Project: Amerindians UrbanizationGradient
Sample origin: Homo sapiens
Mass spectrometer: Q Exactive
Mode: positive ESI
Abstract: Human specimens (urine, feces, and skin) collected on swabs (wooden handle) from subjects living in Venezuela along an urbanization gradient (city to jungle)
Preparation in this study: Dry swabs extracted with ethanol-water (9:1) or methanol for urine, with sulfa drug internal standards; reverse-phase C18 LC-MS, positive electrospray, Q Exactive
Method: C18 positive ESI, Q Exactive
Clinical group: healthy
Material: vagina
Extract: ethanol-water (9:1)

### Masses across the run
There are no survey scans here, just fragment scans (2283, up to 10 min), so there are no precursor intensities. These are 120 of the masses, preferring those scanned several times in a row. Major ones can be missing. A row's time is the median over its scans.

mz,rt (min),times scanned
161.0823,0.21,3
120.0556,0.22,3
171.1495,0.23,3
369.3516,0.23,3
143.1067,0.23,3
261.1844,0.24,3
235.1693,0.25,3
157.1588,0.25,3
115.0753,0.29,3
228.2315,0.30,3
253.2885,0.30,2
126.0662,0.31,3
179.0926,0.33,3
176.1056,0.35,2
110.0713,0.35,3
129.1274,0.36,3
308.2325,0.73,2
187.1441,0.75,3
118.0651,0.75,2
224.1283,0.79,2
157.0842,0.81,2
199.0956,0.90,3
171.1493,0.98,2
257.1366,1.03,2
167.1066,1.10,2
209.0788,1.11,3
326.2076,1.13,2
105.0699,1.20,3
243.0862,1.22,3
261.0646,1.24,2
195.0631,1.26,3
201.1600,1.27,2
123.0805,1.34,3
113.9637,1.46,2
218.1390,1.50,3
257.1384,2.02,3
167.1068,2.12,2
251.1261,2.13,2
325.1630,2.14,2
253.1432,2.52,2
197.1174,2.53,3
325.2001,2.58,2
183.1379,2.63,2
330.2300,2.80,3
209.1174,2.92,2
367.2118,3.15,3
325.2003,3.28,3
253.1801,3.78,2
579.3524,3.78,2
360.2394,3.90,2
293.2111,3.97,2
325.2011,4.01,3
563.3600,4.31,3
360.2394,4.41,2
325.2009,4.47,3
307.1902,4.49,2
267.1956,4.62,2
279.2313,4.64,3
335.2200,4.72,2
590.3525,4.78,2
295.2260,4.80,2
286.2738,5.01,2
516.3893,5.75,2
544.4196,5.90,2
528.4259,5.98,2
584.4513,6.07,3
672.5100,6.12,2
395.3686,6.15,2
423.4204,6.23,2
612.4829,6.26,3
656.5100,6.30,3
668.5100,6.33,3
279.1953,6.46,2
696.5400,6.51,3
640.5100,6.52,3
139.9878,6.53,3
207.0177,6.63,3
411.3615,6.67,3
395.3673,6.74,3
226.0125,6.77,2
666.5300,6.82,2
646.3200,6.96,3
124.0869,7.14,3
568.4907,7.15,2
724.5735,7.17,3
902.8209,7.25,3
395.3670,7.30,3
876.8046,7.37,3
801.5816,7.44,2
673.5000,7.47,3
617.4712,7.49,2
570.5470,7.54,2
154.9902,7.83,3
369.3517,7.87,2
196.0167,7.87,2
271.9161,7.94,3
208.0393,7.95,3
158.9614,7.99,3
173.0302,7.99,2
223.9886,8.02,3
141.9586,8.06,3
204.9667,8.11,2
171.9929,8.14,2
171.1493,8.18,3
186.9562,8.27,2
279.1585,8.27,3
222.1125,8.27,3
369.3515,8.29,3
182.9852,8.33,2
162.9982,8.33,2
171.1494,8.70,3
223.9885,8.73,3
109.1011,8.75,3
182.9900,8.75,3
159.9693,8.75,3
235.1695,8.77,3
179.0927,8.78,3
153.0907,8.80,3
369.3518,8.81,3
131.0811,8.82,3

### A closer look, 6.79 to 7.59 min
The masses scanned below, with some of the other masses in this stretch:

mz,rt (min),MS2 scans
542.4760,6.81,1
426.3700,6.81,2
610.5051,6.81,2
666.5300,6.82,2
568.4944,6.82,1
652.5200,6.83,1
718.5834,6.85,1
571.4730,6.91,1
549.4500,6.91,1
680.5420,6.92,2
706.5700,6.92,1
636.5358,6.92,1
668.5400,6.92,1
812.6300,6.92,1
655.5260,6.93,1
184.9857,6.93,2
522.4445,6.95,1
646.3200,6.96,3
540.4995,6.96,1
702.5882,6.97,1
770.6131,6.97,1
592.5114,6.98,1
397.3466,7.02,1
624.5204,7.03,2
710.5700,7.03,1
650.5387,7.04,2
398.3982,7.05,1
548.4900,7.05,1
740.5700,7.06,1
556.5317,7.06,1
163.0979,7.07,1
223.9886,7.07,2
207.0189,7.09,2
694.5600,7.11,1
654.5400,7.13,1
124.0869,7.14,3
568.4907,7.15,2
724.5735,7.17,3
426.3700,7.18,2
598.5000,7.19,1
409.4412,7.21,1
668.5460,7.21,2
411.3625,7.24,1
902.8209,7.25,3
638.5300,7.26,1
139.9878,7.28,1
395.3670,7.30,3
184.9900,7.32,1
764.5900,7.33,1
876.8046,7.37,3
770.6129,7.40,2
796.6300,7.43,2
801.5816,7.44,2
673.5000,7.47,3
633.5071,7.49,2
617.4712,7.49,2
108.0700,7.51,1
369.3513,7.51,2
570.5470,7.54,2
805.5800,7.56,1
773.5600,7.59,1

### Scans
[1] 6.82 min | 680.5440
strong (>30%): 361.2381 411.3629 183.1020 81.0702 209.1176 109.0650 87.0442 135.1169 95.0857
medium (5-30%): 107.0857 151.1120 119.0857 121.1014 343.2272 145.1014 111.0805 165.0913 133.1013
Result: Low-mass fragments fit 151.1120 C10H15O+, 145.1014 C11H13+, 135.1169 C10H15+, 119.0857 C9H11+, 111.0805 C7H11O+, 109.0650 C7H9O+, 107.0857 C8H11+, 95.0857 C7H11+, 87.0442 C4H7O2+, 81.0702 C6H9+.

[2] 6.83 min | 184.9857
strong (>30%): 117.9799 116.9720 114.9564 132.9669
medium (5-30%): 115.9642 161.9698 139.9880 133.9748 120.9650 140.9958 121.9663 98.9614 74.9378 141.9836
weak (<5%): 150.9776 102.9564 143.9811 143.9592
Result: Likely inorganic or metal-containing ion.

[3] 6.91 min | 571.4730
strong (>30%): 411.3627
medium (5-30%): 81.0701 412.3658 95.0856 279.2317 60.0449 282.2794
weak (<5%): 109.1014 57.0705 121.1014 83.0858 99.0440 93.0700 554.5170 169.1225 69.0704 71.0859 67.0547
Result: Ion formula probably C37H63O4+. The call may need more than this one scan.
Fragment ions:
  m/z 57.0705 C4H9+
  m/z 81.0701 C6H9+
  m/z 95.0856 C7H11+
  m/z 109.1014 C8H13+
  m/z 279.2317 C18H31O2+
  m/z 411.3627 C29H47O+

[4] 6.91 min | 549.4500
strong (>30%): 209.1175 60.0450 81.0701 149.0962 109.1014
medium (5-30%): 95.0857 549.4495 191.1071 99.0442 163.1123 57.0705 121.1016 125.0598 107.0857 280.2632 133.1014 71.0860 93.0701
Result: Low-mass fragments fit 163.1123 C11H15O+, 149.0962 C10H13O+, 125.0598 C7H9O2+, 109.1014 C8H13+, 107.0857 C8H11+, 99.0442 C5H7O2+, 95.0857 C7H11+, 93.0701 C7H9+, 81.0701 C6H9+, 71.0860 C5H11+, 60.0450 C2H6NO+, 57.0705 C4H9+.

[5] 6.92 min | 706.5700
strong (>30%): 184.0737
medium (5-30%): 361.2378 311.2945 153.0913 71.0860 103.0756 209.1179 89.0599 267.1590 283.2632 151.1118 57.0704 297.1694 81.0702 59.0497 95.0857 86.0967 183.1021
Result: Low-mass fragments fit 103.0756 C5H11O2+, 95.0857 C7H11+, 89.0599 C4H9O2+, 86.0967 C5H12N+, 81.0702 C6H9+, 71.0860 C5H11+, 59.0497 C3H7O+, 57.0704 C4H9+.

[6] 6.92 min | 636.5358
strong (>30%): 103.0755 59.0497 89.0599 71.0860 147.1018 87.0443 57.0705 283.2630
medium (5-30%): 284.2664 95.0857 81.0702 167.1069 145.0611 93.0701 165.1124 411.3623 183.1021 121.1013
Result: Candidate ion formulas, none certain: C42H70NO3+ 0.73. Assuming C42H70NO3+: fragments: 411.3623 C29H47O+, 283.2630 C18H35O2+, 183.1021 C10H15O3+, 167.1069 C10H15O2+, 147.1018 C7H15O3+, 103.0755 C5H11O2+, 95.0857 C7H11+, 93.0701 C7H9+, 87.0443 C4H7O2+, 81.0702 C6H9+, 71.0860 C5H11+, 59.0497 C3H7O+, 57.0705 C4H9+.

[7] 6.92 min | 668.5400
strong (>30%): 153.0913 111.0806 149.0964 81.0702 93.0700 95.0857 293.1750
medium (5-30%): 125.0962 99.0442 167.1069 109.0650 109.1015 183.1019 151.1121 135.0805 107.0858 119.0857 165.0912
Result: Low-mass fragments fit 151.1121 C10H15O+, 149.0964 C10H13O+, 135.0805 C9H11O+, 119.0857 C9H11+, 111.0806 C7H11O+, 109.1015 C8H13+, 109.0650 C7H9O+, 107.0858 C8H11+, 99.0442 C5H7O2+, 95.0857 C7H11+, 93.0700 C7H9+, 81.0702 C6H9+.

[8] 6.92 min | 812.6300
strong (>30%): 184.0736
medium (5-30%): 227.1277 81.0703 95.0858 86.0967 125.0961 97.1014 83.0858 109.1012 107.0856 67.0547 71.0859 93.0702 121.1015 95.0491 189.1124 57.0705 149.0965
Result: Low-mass fragments fit 149.0965 C10H13O+, 109.1012 C8H13+, 107.0856 C8H11+, 97.1014 C7H13+, 95.0858 C7H11+, 93.0702 C7H9+, 86.0967 C5H12N+, 83.0858 C6H11+, 81.0703 C6H9+, 71.0859 C5H11+, 67.0547 C5H7+, 57.0705 C4H9+.

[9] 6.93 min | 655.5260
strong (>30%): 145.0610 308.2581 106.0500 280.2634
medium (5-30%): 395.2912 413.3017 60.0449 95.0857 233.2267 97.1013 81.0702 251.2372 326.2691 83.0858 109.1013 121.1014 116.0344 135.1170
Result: Likely formula C37H70N2O7 ([M+H]+, ion C37H71N2O7+).
Fragment ions:
  m/z 60.0449 C2H6NO+
  m/z 81.0702 C6H9+
  m/z 83.0858 C6H11+
  m/z 95.0857 C7H11+
  m/z 97.1013 C7H13+
  m/z 106.0500 C3H8NO3+
  m/z 109.1013 C8H13+
  m/z 116.0344 C4H6NO3+
  m/z 135.1170 C10H15+
  m/z 145.0610 C5H9N2O3+
  m/z 233.2267 C17H29+
  m/z 251.2372 C17H31O+
  m/z 280.2634 C18H34NO+
  m/z 308.2581 C19H34NO2+
  m/z 326.2691 C19H36NO3+
  m/z 395.2912 C22H39N2O4+
  m/z 413.3017 C22H41N2O5+

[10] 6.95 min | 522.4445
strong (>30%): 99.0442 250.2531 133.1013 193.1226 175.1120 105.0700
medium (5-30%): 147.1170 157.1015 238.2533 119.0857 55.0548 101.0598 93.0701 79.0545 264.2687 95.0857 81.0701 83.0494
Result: Low-mass fragments fit 157.1015 C12H13+, 147.1170 C11H15+, 119.0857 C9H11+, 105.0700 C8H9+, 101.0598 C5H9O2+, 99.0442 C5H7O2+, 95.0857 C7H11+, 93.0701 C7H9+, 83.0494 C5H7O+, 81.0701 C6H9+, 79.0545 C6H7+, 55.0548 C4H7+. Candidate ion formulas, none certain: C32H61NO2P+ 0.09.

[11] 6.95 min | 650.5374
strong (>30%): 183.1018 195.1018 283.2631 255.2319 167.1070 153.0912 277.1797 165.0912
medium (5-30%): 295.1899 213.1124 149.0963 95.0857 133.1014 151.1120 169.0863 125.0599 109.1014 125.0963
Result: Low-mass fragments fit 151.1120 C10H15O+, 149.0963 C10H13O+, 125.0599 C7H9O2+, 109.1014 C8H13+, 95.0857 C7H11+. Candidate ion formulas, none certain: C39H72NO6+ 0.47.

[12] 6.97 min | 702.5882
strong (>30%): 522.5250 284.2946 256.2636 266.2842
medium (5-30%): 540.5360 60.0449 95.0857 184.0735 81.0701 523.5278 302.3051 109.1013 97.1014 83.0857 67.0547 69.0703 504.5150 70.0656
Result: A weak lead: HexCer 34:0;O2, C40H79NO8, [M+H]+.
Fragment ions:
  m/z 60.0449 C2H6NO+
  m/z 67.0547 C5H7+
  m/z 69.0703 C5H9+
  m/z 70.0656 C4H8N+
  m/z 81.0701 C6H9+
  m/z 83.0857 C6H11+
  m/z 95.0857 C7H11+
  m/z 97.1014 C7H13+
  m/z 109.1013 C8H13+
  m/z 256.2636 C16H34NO+
  m/z 266.2842 C18H36N+
  m/z 284.2946 C18H38NO+
  m/z 302.3051 C18H40NO2+
  m/z 504.5150 C34H66NO+
  m/z 522.5250 C34H68NO2+
  m/z 540.5360 C34H70NO3+

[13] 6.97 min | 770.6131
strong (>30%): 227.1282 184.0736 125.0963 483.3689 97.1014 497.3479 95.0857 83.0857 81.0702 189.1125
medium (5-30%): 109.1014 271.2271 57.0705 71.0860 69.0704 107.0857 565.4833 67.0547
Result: Low-mass fragments fit 109.1014 C8H13+, 107.0857 C8H11+, 97.1014 C7H13+, 95.0857 C7H11+, 83.0857 C6H11+, 81.0702 C6H9+, 71.0860 C5H11+, 69.0704 C5H9+, 67.0547 C5H7+, 57.0705 C4H9+.

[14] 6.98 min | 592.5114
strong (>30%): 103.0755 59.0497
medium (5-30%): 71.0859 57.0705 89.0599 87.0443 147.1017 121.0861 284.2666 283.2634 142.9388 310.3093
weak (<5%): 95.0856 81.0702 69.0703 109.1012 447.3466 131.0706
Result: Candidate ion formulas, none certain: C37H70NO2S+ 0.60; C40H66NO2+ 0.14. Assuming C37H70NO2S+: fragment formulas: 310.3093 C20H40NO+, 283.2634 C18H35O2+, 103.0755 C5H11O2+, 95.0856 C7H11+, 87.0443 C4H7O2+, 81.0702 C6H9+, 71.0859 C5H11+, 59.0497 C3H7O+, 57.0705 C4H9+.

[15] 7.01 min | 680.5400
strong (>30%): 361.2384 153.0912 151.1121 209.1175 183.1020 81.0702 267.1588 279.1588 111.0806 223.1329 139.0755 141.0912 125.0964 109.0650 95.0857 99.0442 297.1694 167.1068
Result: Low-mass fragments fit 151.1121 C10H15O+, 141.0912 C8H13O2+, 111.0806 C7H11O+, 109.0650 C7H9O+, 99.0442 C5H7O2+, 95.0857 C7H11+, 81.0702 C6H9+. Candidate ion formulas, none certain: C35H74N3O9+ 0.19.

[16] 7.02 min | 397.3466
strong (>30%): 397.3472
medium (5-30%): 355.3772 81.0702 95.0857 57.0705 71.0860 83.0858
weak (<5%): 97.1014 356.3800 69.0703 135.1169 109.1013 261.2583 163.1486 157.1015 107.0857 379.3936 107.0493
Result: Likely formula C28H44O ([M+H]+, ion C28H45O+).
Fragment ions:
  m/z 57.0705 C4H9+
  m/z 69.0703 C5H9+
  m/z 71.0860 C5H11+
  m/z 81.0702 C6H9+
  m/z 83.0858 C6H11+
  m/z 95.0857 C7H11+
  m/z 97.1014 C7H13+
  m/z 107.0493 C7H7O+
  m/z 107.0857 C8H11+
  m/z 109.1013 C8H13+
  m/z 135.1169 C10H15+
  m/z 157.1015 C12H13+
  m/z 163.1486 C12H19+
  m/z 261.2583 C19H33+
  m/z 397.3472 C28H45O+ (precursor)
Chance of each structure for C28H44O [M+H]+:
  campesta-3,5-dien-7-one, CC(C)C(C)CCC(C)C1CCC2C3C(=O)C=C4C=CCCC4(C)C3CCC12C: 10%
  other: 90%

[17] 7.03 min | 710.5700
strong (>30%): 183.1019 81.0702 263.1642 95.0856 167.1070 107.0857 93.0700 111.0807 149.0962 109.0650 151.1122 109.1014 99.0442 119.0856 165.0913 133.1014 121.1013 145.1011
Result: Low-mass fragments fit 151.1122 C10H15O+, 149.0962 C10H13O+, 145.1011 C11H13+, 119.0856 C9H11+, 111.0807 C7H11O+, 109.1014 C8H13+, 109.0650 C7H9O+, 107.0857 C8H11+, 99.0442 C5H7O2+, 95.0856 C7H11+, 93.0700 C7H9+, 81.0702 C6H9+. Candidate ion formulas, none certain: C45H76NO5+ 0.37.

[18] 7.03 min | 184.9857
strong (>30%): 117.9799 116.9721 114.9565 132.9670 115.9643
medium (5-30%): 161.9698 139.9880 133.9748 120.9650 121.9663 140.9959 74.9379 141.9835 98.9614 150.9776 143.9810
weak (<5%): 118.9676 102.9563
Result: Likely inorganic or metal-containing ion.

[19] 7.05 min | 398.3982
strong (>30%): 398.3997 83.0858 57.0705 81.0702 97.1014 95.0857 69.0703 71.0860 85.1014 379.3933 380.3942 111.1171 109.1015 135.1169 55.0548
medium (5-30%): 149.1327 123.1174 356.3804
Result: Ion formula probably C25H52NO2+. This scan alone may not settle the call.
Fragment ions:
  m/z 55.0548 C4H7+
  m/z 57.0705 C4H9+
  m/z 69.0703 C5H9+
  m/z 71.0860 C5H11+
  m/z 81.0702 C6H9+
  m/z 83.0858 C6H11+
  m/z 85.1014 C6H13+
  m/z 95.0857 C7H11+
  m/z 97.1014 C7H13+
  m/z 109.1015 C8H13+
  m/z 111.1171 C8H15+
  m/z 123.1174 C9H15+
  m/z 135.1169 C10H15+
  m/z 149.1327 C11H17+
  m/z 398.3997 C25H52NO2+ (precursor)
Chance of each structure for C25H52NO2 [M]+:
  CCCCCCCCCCCCCCCCCC[N+](C)(C)CCCCC(=O)O (in silico): 12%
  other: 88%

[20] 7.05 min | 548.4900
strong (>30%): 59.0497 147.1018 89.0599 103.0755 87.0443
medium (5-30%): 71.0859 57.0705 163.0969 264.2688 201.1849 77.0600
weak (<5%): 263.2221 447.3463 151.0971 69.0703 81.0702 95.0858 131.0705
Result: Low-mass fragments fit 147.1018 C7H15O3+, 103.0755 C5H11O2+, 89.0599 C4H9O2+, 87.0443 C4H7O2+, 77.0600 C3H9O2+, 71.0859 C5H11+, 59.0497 C3H7O+, 57.0705 C4H9+. Possible markers: 89.0599 (polyethylene glycol unit). Candidate ion formulas, none certain: C31H66NO6+ 0.33.

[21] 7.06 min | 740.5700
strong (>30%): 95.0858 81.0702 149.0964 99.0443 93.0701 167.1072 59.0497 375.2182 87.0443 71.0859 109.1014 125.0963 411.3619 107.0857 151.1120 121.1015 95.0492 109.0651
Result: Low-mass fragments fit 151.1120 C10H15O+, 149.0964 C10H13O+, 109.1014 C8H13+, 109.0651 C7H9O+, 107.0857 C8H11+, 99.0443 C5H7O2+, 95.0858 C7H11+, 95.0492 C6H7O+, 93.0701 C7H9+, 87.0443 C4H7O2+, 81.0702 C6H9+, 71.0859 C5H11+, 59.0497 C3H7O+. Candidate ion formulas, none certain: C42H78NO9+ 0.17.

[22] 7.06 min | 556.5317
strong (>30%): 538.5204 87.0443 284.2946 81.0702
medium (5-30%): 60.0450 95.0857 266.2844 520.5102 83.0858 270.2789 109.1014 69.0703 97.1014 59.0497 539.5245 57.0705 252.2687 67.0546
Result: Likely formula C34H69NO4 ([M+H]+, ion C34H70NO4+).
Fragment ions:
  m/z 57.0705 C4H9+
  m/z 59.0497 C3H7O+
  m/z 60.0450 C2H6NO+
  m/z 67.0546 C5H7+
  m/z 69.0703 C5H9+
  m/z 81.0702 C6H9+
  m/z 83.0858 C6H11+
  m/z 87.0443 C4H7O2+
  m/z 95.0857 C7H11+
  m/z 97.1014 C7H13+
  m/z 109.1014 C8H13+
  m/z 252.2687 C17H34N+
  m/z 266.2844 C18H36N+
  m/z 270.2789 C17H36NO+
  m/z 284.2946 C18H38NO+
  m/z 520.5102 C34H66NO2+
  m/z 538.5204 C34H68NO3+

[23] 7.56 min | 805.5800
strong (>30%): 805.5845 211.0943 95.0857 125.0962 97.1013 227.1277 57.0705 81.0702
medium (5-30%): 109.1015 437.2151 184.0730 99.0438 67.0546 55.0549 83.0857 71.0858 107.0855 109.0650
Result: Low-mass fragments fit 109.1015 C8H13+, 109.0650 C7H9O+, 107.0855 C8H11+, 97.1013 C7H13+, 95.0857 C7H11+, 83.0857 C6H11+, 81.0702 C6H9+, 71.0858 C5H11+, 67.0546 C5H7+, 57.0705 C4H9+, 55.0549 C4H7+.

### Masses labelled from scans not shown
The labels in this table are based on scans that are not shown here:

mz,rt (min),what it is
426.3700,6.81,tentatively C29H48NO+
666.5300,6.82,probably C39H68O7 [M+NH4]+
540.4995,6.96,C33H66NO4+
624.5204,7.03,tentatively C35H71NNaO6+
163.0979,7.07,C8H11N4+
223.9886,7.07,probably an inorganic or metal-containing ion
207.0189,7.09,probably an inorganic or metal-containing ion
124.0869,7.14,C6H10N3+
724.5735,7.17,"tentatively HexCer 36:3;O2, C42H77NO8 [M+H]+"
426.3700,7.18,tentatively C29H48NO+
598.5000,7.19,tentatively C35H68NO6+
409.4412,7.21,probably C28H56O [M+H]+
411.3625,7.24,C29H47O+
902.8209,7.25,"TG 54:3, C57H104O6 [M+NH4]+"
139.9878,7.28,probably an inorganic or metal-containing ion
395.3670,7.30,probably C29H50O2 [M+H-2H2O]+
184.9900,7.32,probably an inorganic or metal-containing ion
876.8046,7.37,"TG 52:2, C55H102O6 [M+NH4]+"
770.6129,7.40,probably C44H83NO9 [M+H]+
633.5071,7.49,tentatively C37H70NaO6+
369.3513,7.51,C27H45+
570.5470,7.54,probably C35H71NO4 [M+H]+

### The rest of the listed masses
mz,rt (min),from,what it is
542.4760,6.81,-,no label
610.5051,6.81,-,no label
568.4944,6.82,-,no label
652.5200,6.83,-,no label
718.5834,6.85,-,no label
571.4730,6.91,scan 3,tentatively C37H63O4+
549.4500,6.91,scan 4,no label
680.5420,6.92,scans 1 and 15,no label
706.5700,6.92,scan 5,no label
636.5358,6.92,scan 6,no label
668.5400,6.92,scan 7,no label
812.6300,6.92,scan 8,no label
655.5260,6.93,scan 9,probably C37H70N2O7 [M+H]+
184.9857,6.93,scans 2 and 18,probably an inorganic or metal-containing ion
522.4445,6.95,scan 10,no label
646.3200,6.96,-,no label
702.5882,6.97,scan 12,"tentatively HexCer 34:0;O2, C40H79NO8 [M+H]+"
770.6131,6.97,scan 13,no label
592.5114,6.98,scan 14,no label
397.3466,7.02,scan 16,probably C28H44O [M+H]+
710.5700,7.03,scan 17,no label
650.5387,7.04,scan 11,no label
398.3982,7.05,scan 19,tentatively C25H52NO2+
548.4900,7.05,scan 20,no label
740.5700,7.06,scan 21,no label
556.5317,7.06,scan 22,probably C34H69NO4 [M+H]+
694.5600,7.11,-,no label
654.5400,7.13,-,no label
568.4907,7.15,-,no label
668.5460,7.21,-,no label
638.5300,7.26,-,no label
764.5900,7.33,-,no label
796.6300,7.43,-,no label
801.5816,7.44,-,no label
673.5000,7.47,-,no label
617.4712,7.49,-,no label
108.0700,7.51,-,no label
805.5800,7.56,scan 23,no label
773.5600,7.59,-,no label